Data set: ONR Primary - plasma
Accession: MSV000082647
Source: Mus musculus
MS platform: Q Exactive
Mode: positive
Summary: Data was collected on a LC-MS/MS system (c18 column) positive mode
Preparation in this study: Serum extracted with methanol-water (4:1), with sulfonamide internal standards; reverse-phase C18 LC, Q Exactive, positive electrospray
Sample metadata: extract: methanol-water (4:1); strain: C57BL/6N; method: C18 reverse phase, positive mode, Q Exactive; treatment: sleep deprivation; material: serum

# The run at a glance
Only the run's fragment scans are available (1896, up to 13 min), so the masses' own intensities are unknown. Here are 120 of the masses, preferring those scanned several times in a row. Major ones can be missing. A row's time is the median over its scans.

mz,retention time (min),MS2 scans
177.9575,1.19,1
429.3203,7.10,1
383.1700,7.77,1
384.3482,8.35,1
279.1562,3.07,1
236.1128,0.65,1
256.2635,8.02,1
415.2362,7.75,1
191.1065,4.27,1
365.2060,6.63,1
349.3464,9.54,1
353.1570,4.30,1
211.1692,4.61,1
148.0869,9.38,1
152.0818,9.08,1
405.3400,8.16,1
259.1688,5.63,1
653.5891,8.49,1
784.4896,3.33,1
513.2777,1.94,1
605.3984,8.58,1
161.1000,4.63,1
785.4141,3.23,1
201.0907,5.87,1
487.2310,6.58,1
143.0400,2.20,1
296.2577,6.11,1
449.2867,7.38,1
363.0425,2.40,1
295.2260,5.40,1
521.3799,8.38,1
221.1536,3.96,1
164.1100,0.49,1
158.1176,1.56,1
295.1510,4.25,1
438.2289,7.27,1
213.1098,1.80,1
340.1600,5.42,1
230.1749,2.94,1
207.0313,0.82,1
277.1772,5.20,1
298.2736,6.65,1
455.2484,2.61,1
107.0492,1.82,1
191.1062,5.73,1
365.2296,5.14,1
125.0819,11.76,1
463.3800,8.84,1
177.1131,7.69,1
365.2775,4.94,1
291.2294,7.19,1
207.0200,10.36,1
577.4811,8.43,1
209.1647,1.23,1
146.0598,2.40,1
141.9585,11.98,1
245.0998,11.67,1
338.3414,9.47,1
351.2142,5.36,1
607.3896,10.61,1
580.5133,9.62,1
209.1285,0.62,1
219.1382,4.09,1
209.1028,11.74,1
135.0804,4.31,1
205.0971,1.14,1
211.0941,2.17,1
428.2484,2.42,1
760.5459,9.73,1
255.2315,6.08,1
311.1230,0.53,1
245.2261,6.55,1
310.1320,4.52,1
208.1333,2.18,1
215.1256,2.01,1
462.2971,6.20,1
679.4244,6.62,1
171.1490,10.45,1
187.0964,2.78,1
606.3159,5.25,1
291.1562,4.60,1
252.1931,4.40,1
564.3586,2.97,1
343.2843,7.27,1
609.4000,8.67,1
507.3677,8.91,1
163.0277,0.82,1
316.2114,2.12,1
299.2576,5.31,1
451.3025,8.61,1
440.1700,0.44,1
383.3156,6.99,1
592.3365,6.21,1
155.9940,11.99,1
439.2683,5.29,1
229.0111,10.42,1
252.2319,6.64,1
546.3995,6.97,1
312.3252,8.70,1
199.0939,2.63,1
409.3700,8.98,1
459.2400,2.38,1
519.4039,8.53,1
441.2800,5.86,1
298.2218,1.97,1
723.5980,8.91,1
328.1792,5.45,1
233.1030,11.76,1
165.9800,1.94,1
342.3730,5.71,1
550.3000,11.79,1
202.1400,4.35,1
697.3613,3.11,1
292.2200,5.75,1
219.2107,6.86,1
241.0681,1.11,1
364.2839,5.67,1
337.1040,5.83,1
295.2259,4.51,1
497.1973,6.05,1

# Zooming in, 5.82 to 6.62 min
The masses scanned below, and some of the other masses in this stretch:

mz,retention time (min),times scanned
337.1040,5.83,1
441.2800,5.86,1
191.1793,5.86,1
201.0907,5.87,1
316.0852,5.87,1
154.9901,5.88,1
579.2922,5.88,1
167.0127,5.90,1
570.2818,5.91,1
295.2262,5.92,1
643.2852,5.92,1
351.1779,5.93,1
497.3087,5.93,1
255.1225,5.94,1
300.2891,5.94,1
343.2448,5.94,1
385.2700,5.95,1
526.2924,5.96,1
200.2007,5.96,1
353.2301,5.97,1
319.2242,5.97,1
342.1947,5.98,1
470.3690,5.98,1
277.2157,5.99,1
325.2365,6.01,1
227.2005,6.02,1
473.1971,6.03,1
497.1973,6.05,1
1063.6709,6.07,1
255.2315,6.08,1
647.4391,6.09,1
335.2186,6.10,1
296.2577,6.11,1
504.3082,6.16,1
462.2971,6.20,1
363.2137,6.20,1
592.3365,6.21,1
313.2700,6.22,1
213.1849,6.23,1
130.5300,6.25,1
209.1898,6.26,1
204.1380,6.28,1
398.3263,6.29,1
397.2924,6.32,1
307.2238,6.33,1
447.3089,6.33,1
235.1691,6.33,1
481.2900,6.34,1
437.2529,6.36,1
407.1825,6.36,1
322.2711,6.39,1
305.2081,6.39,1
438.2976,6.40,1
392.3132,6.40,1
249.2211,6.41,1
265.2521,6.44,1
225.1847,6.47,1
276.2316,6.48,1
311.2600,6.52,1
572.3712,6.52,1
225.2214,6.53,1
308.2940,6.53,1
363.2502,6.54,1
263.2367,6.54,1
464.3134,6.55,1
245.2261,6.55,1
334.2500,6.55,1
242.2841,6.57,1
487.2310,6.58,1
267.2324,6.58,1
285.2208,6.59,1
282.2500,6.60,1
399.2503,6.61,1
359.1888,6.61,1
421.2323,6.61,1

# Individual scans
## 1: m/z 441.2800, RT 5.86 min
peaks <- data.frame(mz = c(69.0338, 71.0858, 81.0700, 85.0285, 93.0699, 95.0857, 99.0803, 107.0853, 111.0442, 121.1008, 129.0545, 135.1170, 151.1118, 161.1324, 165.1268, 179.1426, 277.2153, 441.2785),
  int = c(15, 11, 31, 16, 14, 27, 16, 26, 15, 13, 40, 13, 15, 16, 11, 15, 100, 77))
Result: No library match. Formula candidates: C19H41N2O9+ 0.13. Low-mass fragments fit 161.1324 C12H17+, 151.1118 C10H15O+, 135.1170 C10H15+, 129.0545 C6H9O3+, 121.1008 C9H13+, 111.0442 C6H7O2+, 107.0853 C8H11+, 99.0803 C6H11O+, 95.0857 C7H11+, 93.0699 C7H9+, 85.0285 C4H5O2+, 81.0700 C6H9+, 71.0858 C5H11+, 69.0338 C4H5O+.

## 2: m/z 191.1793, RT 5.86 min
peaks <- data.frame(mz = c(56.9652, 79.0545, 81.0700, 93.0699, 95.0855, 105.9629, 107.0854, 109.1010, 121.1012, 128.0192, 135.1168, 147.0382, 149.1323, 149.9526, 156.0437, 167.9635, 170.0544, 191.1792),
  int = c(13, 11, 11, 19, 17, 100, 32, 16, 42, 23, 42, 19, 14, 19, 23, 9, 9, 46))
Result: Ion formula C14H23+; adduct and structure open. (p = 1.00).
Peak formulas, by exact mass: m/z 191.1792 C14H23+ (precursor); m/z 149.1323 C11H17+ loss of C3H6; m/z 135.1168 C10H15+ loss of C4H8; m/z 121.1012 C9H13+ loss of C5H10; m/z 109.1010 C8H13+ loss of C6H10; m/z 107.0854 C8H11+ loss of C6H12; m/z 95.0855 C7H11+ loss of C7H12; m/z 93.0699 C7H9+ loss of C7H14; m/z 81.0700 C6H9+; m/z 79.0545 C6H7+

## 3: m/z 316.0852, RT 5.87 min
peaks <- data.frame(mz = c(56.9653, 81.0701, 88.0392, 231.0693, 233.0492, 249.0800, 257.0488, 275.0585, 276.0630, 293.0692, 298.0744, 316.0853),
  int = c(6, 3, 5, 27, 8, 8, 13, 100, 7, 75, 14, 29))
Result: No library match. Formula: undetermined. Precursor loses H2O to 298.0744. Low-mass fragments fit 88.0392 C3H6NO2+.

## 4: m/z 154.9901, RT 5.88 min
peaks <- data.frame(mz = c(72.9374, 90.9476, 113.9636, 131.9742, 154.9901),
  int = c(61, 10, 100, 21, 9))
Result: Reads as inorganic or metal-containing ion. (p = 0.80)

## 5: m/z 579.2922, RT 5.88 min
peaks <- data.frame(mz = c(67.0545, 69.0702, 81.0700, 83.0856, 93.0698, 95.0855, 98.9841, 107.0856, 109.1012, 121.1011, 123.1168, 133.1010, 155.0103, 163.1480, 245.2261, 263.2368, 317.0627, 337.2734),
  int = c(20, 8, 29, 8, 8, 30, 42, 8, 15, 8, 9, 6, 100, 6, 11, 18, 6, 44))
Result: Best ion formula, uncertain: C27H48O11P+. (p = 0.81). Class: Glycerophospholipids.
Peak formulas, by exact mass: m/z 337.2734 C21H37O3+; m/z 317.0627 C9H18O10P+; m/z 263.2368 C18H31O+; m/z 245.2261 C18H29+; m/z 163.1480 C12H19+; m/z 155.0103 C3H8O5P+; m/z 133.1010 C10H13+; m/z 123.1168 C9H15+; m/z 121.1011 C9H13+; m/z 109.1012 C8H13+; m/z 107.0856 C8H11+; m/z 98.9841 H4O4P+; m/z 95.0855 C7H11+; m/z 93.0698 C7H9+; m/z 83.0856 C6H11+; m/z 81.0700 C6H9+; m/z 69.0702 C5H9+; m/z 67.0545 C5H7+

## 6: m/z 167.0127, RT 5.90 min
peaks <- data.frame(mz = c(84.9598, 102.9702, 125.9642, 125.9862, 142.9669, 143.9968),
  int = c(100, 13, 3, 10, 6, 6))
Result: Reads as inorganic or metal-containing ion. (p = 0.80)

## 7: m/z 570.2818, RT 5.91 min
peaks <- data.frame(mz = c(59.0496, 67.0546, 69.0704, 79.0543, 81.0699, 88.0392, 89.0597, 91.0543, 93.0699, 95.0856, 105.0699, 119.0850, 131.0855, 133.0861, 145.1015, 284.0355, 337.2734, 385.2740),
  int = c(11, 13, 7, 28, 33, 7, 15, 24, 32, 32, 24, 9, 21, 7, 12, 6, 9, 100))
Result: Ion formula C28H45NO9P+; adduct and structure open. (p = 1.00). Class: Glycerophospholipids.
Peak formulas, by exact mass: m/z 385.2740 C25H37O3+; m/z 337.2734 C21H37O3+; m/z 145.1015 C11H13+; m/z 133.0861 C6H13O3+; m/z 131.0855 C10H11+; m/z 119.0850 C9H11+; m/z 105.0699 C8H9+; m/z 95.0856 C7H11+; m/z 93.0699 C7H9+; m/z 91.0543 C7H7+; m/z 89.0597 C4H9O2+; m/z 88.0392 C3H6NO2+; m/z 81.0699 C6H9+; m/z 79.0543 C6H7+; m/z 69.0704 C5H9+; m/z 67.0546 C5H7+; m/z 59.0496 C3H7O+

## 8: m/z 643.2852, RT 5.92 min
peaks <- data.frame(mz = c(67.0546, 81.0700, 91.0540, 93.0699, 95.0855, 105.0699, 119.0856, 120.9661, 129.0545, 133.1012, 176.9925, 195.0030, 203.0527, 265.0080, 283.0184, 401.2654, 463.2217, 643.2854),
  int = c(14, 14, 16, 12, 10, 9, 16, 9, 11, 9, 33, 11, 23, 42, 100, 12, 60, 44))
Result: Tentatively the lipid LPI 20:4 (C29H49O12P, [M+Na]+). (p = 0.50).
Peak formulas, by exact mass: m/z 643.2854 C29H49NaO12P+ (precursor); m/z 463.2217 C23H37NaO6P+; m/z 283.0184 C6H13NaO9P+; m/z 265.0080 C6H11NaO8P+; m/z 203.0527 C6H12NaO6+; m/z 195.0030 C3H9NaO6P+; m/z 176.9925 C3H7NaO5P+; m/z 133.1012 C10H13+; m/z 129.0545 C6H9O3+; m/z 119.0856 C9H11+; m/z 105.0699 C8H9+; m/z 95.0855 C7H11+; m/z 93.0699 C7H9+; m/z 91.0540 C7H7+; m/z 81.0700 C6H9+; m/z 67.0546 C5H7+

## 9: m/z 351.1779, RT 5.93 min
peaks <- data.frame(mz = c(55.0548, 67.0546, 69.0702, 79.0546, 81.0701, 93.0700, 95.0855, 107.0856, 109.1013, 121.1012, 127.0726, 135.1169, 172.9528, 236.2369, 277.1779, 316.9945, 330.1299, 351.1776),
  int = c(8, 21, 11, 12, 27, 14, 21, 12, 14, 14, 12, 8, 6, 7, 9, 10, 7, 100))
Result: Ion C17H28NaO6+, likely [M+Na]+ of C17H28O6; structure open. (p = 0.82).
Peak formulas, by exact mass: m/z 351.1776 C17H28NaO6+ (precursor); m/z 277.1779 C15H26NaO3+ loss of C2H2O3; m/z 135.1169 C10H15+; m/z 127.0726 C5H12NaO2+; m/z 121.1012 C9H13+; m/z 109.1013 C8H13+; m/z 107.0856 C8H11+; m/z 95.0855 C7H11+; m/z 93.0700 C7H9+; m/z 81.0701 C6H9+; m/z 79.0546 C6H7+; m/z 69.0702 C5H9+; m/z 67.0546 C5H7+; m/z 55.0548 C4H7+
Chance of each structure for C17H28O6 [M+Na]+: CCCCCCCCCCC(C(=O)O)C1(C(=O)O)CCC(=O)O1: 0.41; something else: 0.59

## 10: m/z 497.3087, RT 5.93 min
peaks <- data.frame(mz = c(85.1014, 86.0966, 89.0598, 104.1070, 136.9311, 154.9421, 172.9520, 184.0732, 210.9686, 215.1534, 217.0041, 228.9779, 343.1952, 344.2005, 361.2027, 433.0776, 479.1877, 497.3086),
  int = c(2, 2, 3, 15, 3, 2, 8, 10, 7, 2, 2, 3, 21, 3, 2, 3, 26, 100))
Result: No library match. Formula: undetermined. Low-mass fragments fit 104.1070 C5H14NO+, 89.0598 C4H9O2+, 86.0966 C5H12N+, 85.1014 C6H13+. Commonly read as 104.1070 (choline), though other structures fit.

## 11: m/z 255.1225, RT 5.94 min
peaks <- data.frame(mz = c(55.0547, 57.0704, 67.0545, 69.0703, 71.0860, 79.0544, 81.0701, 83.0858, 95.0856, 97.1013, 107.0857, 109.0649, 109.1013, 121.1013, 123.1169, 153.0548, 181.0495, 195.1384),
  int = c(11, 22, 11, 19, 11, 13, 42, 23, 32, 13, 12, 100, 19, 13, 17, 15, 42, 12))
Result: Ion formula C13H19O5+; adduct and structure open. (p = 0.97).
Peak formulas, by exact mass: m/z 181.0495 C9H9O4+ loss of C4H10O; m/z 153.0548 C8H9O3+; m/z 123.1169 C9H15+; m/z 121.1013 C9H13+; m/z 109.1013 C8H13+; m/z 109.0649 C7H9O+; m/z 107.0857 C8H11+; m/z 97.1013 C7H13+; m/z 95.0856 C7H11+; m/z 83.0858 C6H11+; m/z 81.0701 C6H9+; m/z 79.0544 C6H7+; m/z 71.0860 C5H11+; m/z 69.0703 C5H9+; m/z 67.0545 C5H7+; m/z 57.0704 C4H9+; m/z 55.0547 C4H7+

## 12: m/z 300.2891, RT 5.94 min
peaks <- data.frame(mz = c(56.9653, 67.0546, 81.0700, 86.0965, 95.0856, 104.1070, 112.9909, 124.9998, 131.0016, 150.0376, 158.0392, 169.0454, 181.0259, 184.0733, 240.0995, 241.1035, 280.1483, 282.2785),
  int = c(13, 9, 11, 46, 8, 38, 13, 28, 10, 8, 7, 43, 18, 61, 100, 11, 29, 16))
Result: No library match. Formula: undetermined. Precursor loses H2O to 282.2785. Low-mass fragments fit 104.1070 C5H14NO+, 95.0856 C7H11+, 86.0965 C5H12N+, 81.0700 C6H9+, 67.0546 C5H7+. Commonly read as 104.1070 (choline), though other structures fit.

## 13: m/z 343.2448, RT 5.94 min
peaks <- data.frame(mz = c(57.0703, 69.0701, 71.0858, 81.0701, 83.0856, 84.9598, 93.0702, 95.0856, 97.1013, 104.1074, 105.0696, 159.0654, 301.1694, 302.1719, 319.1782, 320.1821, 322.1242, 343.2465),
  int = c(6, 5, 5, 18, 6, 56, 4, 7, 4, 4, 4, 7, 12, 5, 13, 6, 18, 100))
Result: Best ion formula, uncertain: C17H36NaO5+. Another ion of the same compound would help confirm this.

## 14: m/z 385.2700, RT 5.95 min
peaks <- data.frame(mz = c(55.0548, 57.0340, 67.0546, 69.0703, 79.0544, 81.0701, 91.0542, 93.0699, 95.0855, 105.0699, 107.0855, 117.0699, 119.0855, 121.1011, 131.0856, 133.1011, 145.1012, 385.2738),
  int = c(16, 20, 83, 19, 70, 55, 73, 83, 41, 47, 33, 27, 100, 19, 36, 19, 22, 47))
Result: Best ion formula, uncertain: C18H42O6P+. Possibly formed in the source. (p = 0.83).
Peak formulas, by exact mass: m/z 385.2738 C18H42O6P+ (precursor); m/z 145.1012 C11H13+; m/z 133.1011 C10H13+; m/z 131.0856 C10H11+; m/z 121.1011 C9H13+; m/z 119.0855 C9H11+; m/z 117.0699 C9H9+; m/z 107.0855 C8H11+; m/z 105.0699 C8H9+; m/z 95.0855 C7H11+; m/z 93.0699 C7H9+; m/z 91.0542 C7H7+; m/z 81.0701 C6H9+; m/z 79.0544 C6H7+; m/z 69.0703 C5H9+; m/z 67.0546 C5H7+; m/z 57.0340 C3H5O+; m/z 55.0548 C4H7+

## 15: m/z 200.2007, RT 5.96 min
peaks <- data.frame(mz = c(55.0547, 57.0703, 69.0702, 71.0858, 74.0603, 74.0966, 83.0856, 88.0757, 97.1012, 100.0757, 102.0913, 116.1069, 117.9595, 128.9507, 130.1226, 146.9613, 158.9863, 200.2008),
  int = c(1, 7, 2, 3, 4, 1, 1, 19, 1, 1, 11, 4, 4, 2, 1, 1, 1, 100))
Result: [M+H]+ of C12H25NO; probably Dodecanamide, CCCCCCCCCCCC(N)=O or a near isomer. (p = 0.75). Class: Fatty Acyls.
Peak formulas, by exact mass: m/z 200.2008 C12H26NO+ (precursor); m/z 130.1226 C7H16NO+ loss of C5H10; m/z 116.1069 C6H14NO+ loss of C6H12; m/z 102.0913 C5H12NO+ loss of C7H14; m/z 100.0757 C5H10NO+; m/z 97.1012 C7H13+; m/z 88.0757 C4H10NO+; m/z 83.0856 C6H11+; m/z 74.0966 C4H12N+; m/z 74.0603 C3H8NO+; m/z 71.0858 C5H11+; m/z 69.0702 C5H9+; m/z 57.0703 C4H9+; m/z 55.0547 C4H7+

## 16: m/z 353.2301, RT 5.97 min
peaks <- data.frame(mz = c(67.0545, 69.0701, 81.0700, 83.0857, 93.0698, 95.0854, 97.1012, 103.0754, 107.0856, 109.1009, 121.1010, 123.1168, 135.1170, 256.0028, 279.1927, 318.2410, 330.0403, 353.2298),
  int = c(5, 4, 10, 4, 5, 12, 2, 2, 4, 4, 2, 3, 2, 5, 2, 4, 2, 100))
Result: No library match. Formula: undetermined. Low-mass fragments fit 135.1170 C10H15+, 123.1168 C9H15+, 121.1010 C9H13+, 109.1009 C8H13+, 107.0856 C8H11+, 103.0754 C5H11O2+, 97.1012 C7H13+, 95.0854 C7H11+, 93.0698 C7H9+, 83.0857 C6H11+, 81.0700 C6H9+, 69.0701 C5H9+, 67.0545 C5H7+.

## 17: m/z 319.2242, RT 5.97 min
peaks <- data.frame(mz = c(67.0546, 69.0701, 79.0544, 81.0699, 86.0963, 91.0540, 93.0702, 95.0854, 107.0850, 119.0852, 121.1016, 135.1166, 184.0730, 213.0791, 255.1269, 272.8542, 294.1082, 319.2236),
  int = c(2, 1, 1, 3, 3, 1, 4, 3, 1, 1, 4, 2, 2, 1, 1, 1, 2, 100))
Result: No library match. Formula: undetermined. Low-mass fragments fit 135.1166 C10H15+, 121.1016 C9H13+, 119.0852 C9H11+, 107.0850 C8H11+, 95.0854 C7H11+, 93.0702 C7H9+, 91.0540 C7H7+, 86.0963 C5H12N+, 81.0699 C6H9+, 79.0544 C6H7+, 69.0701 C5H9+, 67.0546 C5H7+. Commonly read as 91.0540 (benzyl or tropylium), though other structures fit.

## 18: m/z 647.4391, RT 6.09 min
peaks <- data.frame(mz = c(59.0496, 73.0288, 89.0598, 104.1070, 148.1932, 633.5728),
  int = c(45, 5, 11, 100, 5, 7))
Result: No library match. Formula: undetermined. Low-mass fragments fit 104.1070 C5H14NO+, 89.0598 C4H9O2+, 73.0288 C3H5O2+, 59.0496 C3H7O+. Commonly read as 104.1070 (choline), though other structures fit.

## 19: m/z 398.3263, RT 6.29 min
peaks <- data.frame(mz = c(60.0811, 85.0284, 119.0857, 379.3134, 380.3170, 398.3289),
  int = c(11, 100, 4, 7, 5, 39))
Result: Ion C23H44NO4+, likely [M]+ of C23H44NO4; structure open. (p = 0.97). Class: Fatty Acyls.
Peak formulas, by exact mass: m/z 398.3289 C23H44NO4+ (precursor); m/z 380.3170 C23H42NO3+ loss of H2O; m/z 119.0857 C9H11+; m/z 85.0284 C4H5O2+; m/z 60.0811 C3H10N+

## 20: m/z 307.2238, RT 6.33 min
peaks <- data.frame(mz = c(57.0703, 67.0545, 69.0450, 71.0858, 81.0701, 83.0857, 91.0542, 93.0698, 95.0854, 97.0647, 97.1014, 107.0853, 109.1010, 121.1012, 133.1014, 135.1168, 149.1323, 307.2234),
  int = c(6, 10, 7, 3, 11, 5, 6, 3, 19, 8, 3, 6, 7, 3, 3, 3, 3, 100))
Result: Ion formula C17H32NaO3+; adduct and structure open. Another ion of the same compound would help confirm this. (p = 0.95).
Peak formulas, by exact mass: m/z 307.2234 C17H32NaO3+ (precursor); m/z 149.1323 C11H17+; m/z 135.1168 C10H15+; m/z 133.1014 C10H13+; m/z 121.1012 C9H13+; m/z 109.1010 C8H13+; m/z 107.0853 C8H11+; m/z 97.1014 C7H13+; m/z 97.0647 C6H9O+; m/z 95.0854 C7H11+; m/z 93.0698 C7H9+; m/z 91.0542 C7H7+; m/z 83.0857 C6H11+; m/z 81.0701 C6H9+; m/z 71.0858 C5H11+; m/z 67.0545 C5H7+; m/z 57.0703 C4H9+

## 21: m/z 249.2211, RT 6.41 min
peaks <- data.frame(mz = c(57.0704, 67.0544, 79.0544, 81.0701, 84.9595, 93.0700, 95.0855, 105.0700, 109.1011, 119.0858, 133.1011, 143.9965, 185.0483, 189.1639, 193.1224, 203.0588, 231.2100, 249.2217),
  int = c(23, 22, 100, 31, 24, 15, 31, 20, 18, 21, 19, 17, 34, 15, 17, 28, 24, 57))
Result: Ion formula C17H29O+; adduct and structure open. (p = 0.99).
Peak formulas, by exact mass: m/z 249.2217 C17H29O+ (precursor); m/z 231.2100 C17H27+ loss of H2O; m/z 189.1639 C14H21+ loss of C3H8O; m/z 133.1011 C10H13+; m/z 119.0858 C9H11+; m/z 109.1011 C8H13+; m/z 105.0700 C8H9+; m/z 95.0855 C7H11+; m/z 93.0700 C7H9+; m/z 81.0701 C6H9+; m/z 79.0544 C6H7+; m/z 67.0544 C5H7+; m/z 57.0704 C4H9+

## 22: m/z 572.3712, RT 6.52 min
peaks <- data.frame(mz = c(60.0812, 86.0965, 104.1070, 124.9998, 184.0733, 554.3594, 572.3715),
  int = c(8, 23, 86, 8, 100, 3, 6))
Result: Fragments are those of a lysophosphatidylcholine. Mass fits LPC 22:4, C30H54NO7P, as [M+H]+.
Peak formulas, by exact mass: m/z 572.3715 C30H55NO7P+ (precursor); m/z 184.0733 C5H15NO4P+; m/z 124.9998 C2H6O4P+; m/z 104.1070 C5H14NO+; m/z 86.0965 C5H12N+; m/z 60.0812 C3H10N+

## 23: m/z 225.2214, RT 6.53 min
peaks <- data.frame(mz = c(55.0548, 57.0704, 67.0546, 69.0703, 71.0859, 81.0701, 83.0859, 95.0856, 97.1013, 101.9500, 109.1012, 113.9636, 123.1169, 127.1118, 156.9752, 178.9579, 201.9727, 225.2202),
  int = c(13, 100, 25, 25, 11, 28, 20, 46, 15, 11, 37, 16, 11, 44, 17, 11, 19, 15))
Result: Ion formula C15H29O+; adduct and structure open. (p = 1.00).
Peak formulas, by exact mass: m/z 225.2202 C15H29O+ (precursor); m/z 127.1118 C8H15O+ loss of C7H14; m/z 123.1169 C9H15+; m/z 109.1012 C8H13+; m/z 97.1013 C7H13+; m/z 95.0856 C7H11+; m/z 83.0859 C6H11+; m/z 81.0701 C6H9+; m/z 71.0859 C5H11+; m/z 69.0703 C5H9+; m/z 67.0546 C5H7+; m/z 57.0704 C4H9+; m/z 55.0548 C4H7+

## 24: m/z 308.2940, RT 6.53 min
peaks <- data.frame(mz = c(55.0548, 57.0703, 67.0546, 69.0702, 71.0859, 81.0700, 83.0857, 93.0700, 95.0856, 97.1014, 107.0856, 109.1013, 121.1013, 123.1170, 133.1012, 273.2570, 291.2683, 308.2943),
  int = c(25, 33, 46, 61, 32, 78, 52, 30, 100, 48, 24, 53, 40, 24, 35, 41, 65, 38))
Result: Ion formula C20H38NO+; adduct and structure open. (p = 1.00).
Peak formulas, by exact mass: m/z 308.2943 C20H38NO+ (precursor); m/z 291.2683 C20H35O+ loss of NH3; m/z 273.2570 C20H33+ loss of H2O + NH3; m/z 133.1012 C10H13+; m/z 123.1170 C9H15+; m/z 121.1013 C9H13+; m/z 109.1013 C8H13+; m/z 107.0856 C8H11+; m/z 97.1014 C7H13+; m/z 95.0856 C7H11+; m/z 93.0700 C7H9+; m/z 83.0857 C6H11+; m/z 81.0700 C6H9+; m/z 71.0859 C5H11+; m/z 69.0702 C5H9+; m/z 67.0546 C5H7+; m/z 57.0703 C4H9+; m/z 55.0548 C4H7+

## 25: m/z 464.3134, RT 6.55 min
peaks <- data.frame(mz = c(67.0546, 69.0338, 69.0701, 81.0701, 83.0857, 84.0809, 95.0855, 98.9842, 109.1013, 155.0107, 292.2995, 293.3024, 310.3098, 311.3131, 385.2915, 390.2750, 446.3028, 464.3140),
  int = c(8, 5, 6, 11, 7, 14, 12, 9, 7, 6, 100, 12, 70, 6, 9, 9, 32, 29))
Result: Ion C23H47NO6P+, likely [M+H]+ of C23H46NO6P; structure open. (p = 0.97). Class: Glycerophospholipids.
Peak formulas, by exact mass: m/z 464.3140 C23H47NO6P+ (precursor); m/z 446.3028 C23H45NO5P+ loss of H2O; m/z 310.3098 C20H40NO+; m/z 292.2995 C20H38N+; m/z 155.0107 C3H8O5P+; m/z 109.1013 C8H13+; m/z 98.9842 H4O4P+; m/z 95.0855 C7H11+; m/z 84.0809 C5H10N+; m/z 83.0857 C6H11+; m/z 81.0701 C6H9+; m/z 69.0701 C5H9+; m/z 69.0338 C4H5O+; m/z 67.0546 C5H7+
Chance of each structure for C23H46NO6P [M+H]+: CCCCCC=CCC=CCCCCCCCCNCCOP(=O)(O)OCC(O)CO (in silico): 0.13; something else: 0.87

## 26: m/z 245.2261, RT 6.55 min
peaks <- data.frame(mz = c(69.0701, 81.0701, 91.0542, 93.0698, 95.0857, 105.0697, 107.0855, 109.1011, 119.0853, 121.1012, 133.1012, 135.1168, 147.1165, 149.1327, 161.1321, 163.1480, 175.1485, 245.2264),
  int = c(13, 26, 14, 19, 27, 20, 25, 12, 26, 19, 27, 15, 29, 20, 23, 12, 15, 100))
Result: Ion formula C18H29+; adduct and structure open. (p = 1.00).
Peak formulas, by exact mass: m/z 245.2264 C18H29+ (precursor); m/z 175.1485 C13H19+ loss of C5H10; m/z 163.1480 C12H19+ loss of C6H10; m/z 161.1321 C12H17+ loss of C6H12; m/z 149.1327 C11H17+ loss of C7H12; m/z 147.1165 C11H15+ loss of C7H14; m/z 135.1168 C10H15+; m/z 133.1012 C10H13+; m/z 121.1012 C9H13+; m/z 119.0853 C9H11+; m/z 109.1011 C8H13+; m/z 107.0855 C8H11+; m/z 105.0697 C8H9+; m/z 95.0857 C7H11+; m/z 93.0698 C7H9+; m/z 91.0542 C7H7+; m/z 81.0701 C6H9+; m/z 69.0701 C5H9+

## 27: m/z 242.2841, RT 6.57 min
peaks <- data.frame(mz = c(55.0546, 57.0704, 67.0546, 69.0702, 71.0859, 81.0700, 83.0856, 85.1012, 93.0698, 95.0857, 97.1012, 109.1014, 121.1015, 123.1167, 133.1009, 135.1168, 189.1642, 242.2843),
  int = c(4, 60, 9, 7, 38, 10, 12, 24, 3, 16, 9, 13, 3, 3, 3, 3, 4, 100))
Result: Ion formula C16H36N+; adduct and structure open. (p = 1.00).
Peak formulas, by exact mass: m/z 242.2843 C16H36N+ (precursor); m/z 97.1012 C7H13+; m/z 85.1012 C6H13+; m/z 83.0856 C6H11+; m/z 71.0859 C5H11+; m/z 69.0702 C5H9+; m/z 57.0704 C4H9+; m/z 55.0546 C4H7+

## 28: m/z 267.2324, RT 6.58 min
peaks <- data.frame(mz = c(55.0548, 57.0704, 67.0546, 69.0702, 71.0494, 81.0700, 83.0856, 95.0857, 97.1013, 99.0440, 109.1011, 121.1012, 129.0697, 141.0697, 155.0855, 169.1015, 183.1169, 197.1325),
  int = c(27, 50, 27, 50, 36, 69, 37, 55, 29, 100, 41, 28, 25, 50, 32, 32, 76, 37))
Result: Ion formula C17H31O2+; adduct and structure open. (p = 0.91).
Peak formulas, by exact mass: m/z 121.1012 C9H13+; m/z 109.1011 C8H13+; m/z 99.0440 C5H7O2+; m/z 97.1013 C7H13+; m/z 95.0857 C7H11+; m/z 83.0856 C6H11+; m/z 81.0700 C6H9+; m/z 71.0494 C4H7O+; m/z 69.0702 C5H9+; m/z 67.0546 C5H7+; m/z 57.0704 C4H9+; m/z 55.0548 C4H7+
Chance of each structure for C17H30O2 [M+H]+: 4-dodecyl-2-methyl-2H-furan-5-one, CCCCCCCCCCCCC1=CC(C)OC1=O: 0.10; 5-tridecyl-3H-furan-2-one, CCCCCCCCCCCCCC1=CCC(=O)O1: 0.04; 3-tridecyl-2H-furan-5-one, CCCCCCCCCCCCCC1=CC(=O)OC1: 0.03; something else: 0.83

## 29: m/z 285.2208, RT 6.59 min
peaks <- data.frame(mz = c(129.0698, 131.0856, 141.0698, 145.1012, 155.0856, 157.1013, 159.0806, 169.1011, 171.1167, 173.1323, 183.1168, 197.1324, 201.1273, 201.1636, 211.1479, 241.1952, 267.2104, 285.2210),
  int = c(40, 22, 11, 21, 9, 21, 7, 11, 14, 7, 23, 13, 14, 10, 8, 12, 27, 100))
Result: Ion formula C20H29O+; adduct and structure open. (p = 1.00).
Peak formulas, by exact mass: m/z 285.2210 C20H29O+ (precursor); m/z 267.2104 C20H27+ loss of H2O; m/z 241.1952 C18H25+ loss of C2H4O; m/z 211.1479 C16H19+ loss of C4H10O; m/z 201.1636 C15H21+ loss of C5H8O; m/z 201.1273 C14H17O+ loss of C6H12; m/z 197.1324 C15H17+ loss of C5H12O; m/z 183.1168 C14H15+; m/z 173.1323 C13H17+; m/z 171.1167 C13H15+; m/z 169.1011 C13H13+; m/z 159.0806 C11H11O+; m/z 157.1013 C12H13+; m/z 155.0856 C12H11+; m/z 145.1012 C11H13+; m/z 141.0698 C11H9+; m/z 131.0856 C10H11+; m/z 129.0698 C10H9+

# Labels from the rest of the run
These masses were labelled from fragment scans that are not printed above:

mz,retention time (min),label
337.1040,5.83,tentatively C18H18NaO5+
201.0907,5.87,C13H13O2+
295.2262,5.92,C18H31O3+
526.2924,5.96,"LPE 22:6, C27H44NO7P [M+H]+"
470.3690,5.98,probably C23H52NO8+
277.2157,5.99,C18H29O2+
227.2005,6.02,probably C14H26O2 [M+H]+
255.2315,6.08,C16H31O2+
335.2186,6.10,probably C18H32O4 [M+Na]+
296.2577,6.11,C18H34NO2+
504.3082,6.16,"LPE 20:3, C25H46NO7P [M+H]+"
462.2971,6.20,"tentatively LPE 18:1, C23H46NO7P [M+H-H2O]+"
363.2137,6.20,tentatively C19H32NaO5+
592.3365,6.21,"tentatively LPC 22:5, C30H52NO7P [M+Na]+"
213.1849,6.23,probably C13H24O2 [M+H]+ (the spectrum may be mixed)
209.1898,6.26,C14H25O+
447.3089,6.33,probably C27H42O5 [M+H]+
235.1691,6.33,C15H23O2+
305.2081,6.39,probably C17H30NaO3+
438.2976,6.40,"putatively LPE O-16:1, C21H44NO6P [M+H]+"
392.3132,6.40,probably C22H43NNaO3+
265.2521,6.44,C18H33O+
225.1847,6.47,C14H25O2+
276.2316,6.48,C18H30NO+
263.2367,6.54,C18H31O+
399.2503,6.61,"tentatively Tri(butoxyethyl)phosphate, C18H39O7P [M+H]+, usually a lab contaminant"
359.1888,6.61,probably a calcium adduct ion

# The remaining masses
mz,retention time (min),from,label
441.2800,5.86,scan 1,unknown
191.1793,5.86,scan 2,C14H23+
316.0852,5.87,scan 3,unknown
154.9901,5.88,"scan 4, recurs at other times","probably an inorganic or metal-containing ion (perhaps background, or a peak's tail)"
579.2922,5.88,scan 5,tentatively C27H48O11P+
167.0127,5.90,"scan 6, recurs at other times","probably an inorganic or metal-containing ion (perhaps background, or a peak's tail)"
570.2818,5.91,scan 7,C28H45NO9P+
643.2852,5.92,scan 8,"tentatively LPI 20:4, C29H49O12P [M+Na]+"
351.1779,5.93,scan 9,probably C17H28O6 [M+Na]+
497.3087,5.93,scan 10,unknown
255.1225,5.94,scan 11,C13H19O5+
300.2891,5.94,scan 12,unknown
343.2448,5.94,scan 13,tentatively C17H36NaO5+
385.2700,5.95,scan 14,tentatively C18H42O6P+
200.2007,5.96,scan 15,"likely Dodecanamide or an isomer, C12H25NO [M+H]+, usually a lab contaminant"
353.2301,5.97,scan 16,unknown
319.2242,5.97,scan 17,unknown
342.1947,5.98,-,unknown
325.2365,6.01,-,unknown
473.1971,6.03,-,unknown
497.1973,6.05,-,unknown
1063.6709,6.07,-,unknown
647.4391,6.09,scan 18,unknown
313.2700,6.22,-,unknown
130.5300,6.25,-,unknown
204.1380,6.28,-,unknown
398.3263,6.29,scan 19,probably C23H44NO4 [M]+
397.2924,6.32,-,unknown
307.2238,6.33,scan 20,probably C17H32NaO3+
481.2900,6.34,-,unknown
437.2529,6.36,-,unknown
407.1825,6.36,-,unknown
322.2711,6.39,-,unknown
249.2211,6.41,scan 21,C17H29O+
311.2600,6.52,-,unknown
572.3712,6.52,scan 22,"LPC 22:4, C30H54NO7P [M+H]+"
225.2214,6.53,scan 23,C15H29O+
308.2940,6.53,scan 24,C20H38NO+
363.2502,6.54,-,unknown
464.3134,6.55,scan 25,probably C23H46NO6P [M+H]+
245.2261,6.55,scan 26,C18H29+
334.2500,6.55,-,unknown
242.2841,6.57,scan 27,C16H36N+
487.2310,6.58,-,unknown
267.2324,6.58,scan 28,C17H31O2+
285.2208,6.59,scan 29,C20H29O+
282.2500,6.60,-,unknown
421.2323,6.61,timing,"probably [M+Na]+ of the molecule that gives 399.2503 (tentatively Tri(butoxyethyl)phosphate), usually a lab contaminant"

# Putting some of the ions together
- At 6.61 min, 2 masses probably come from one molecule, tentatively Tri(butoxyethyl)phosphate (C18H39O7P), usually a lab contaminant: 399.2503 [M+H]+ and 421.2323 [M+Na]+.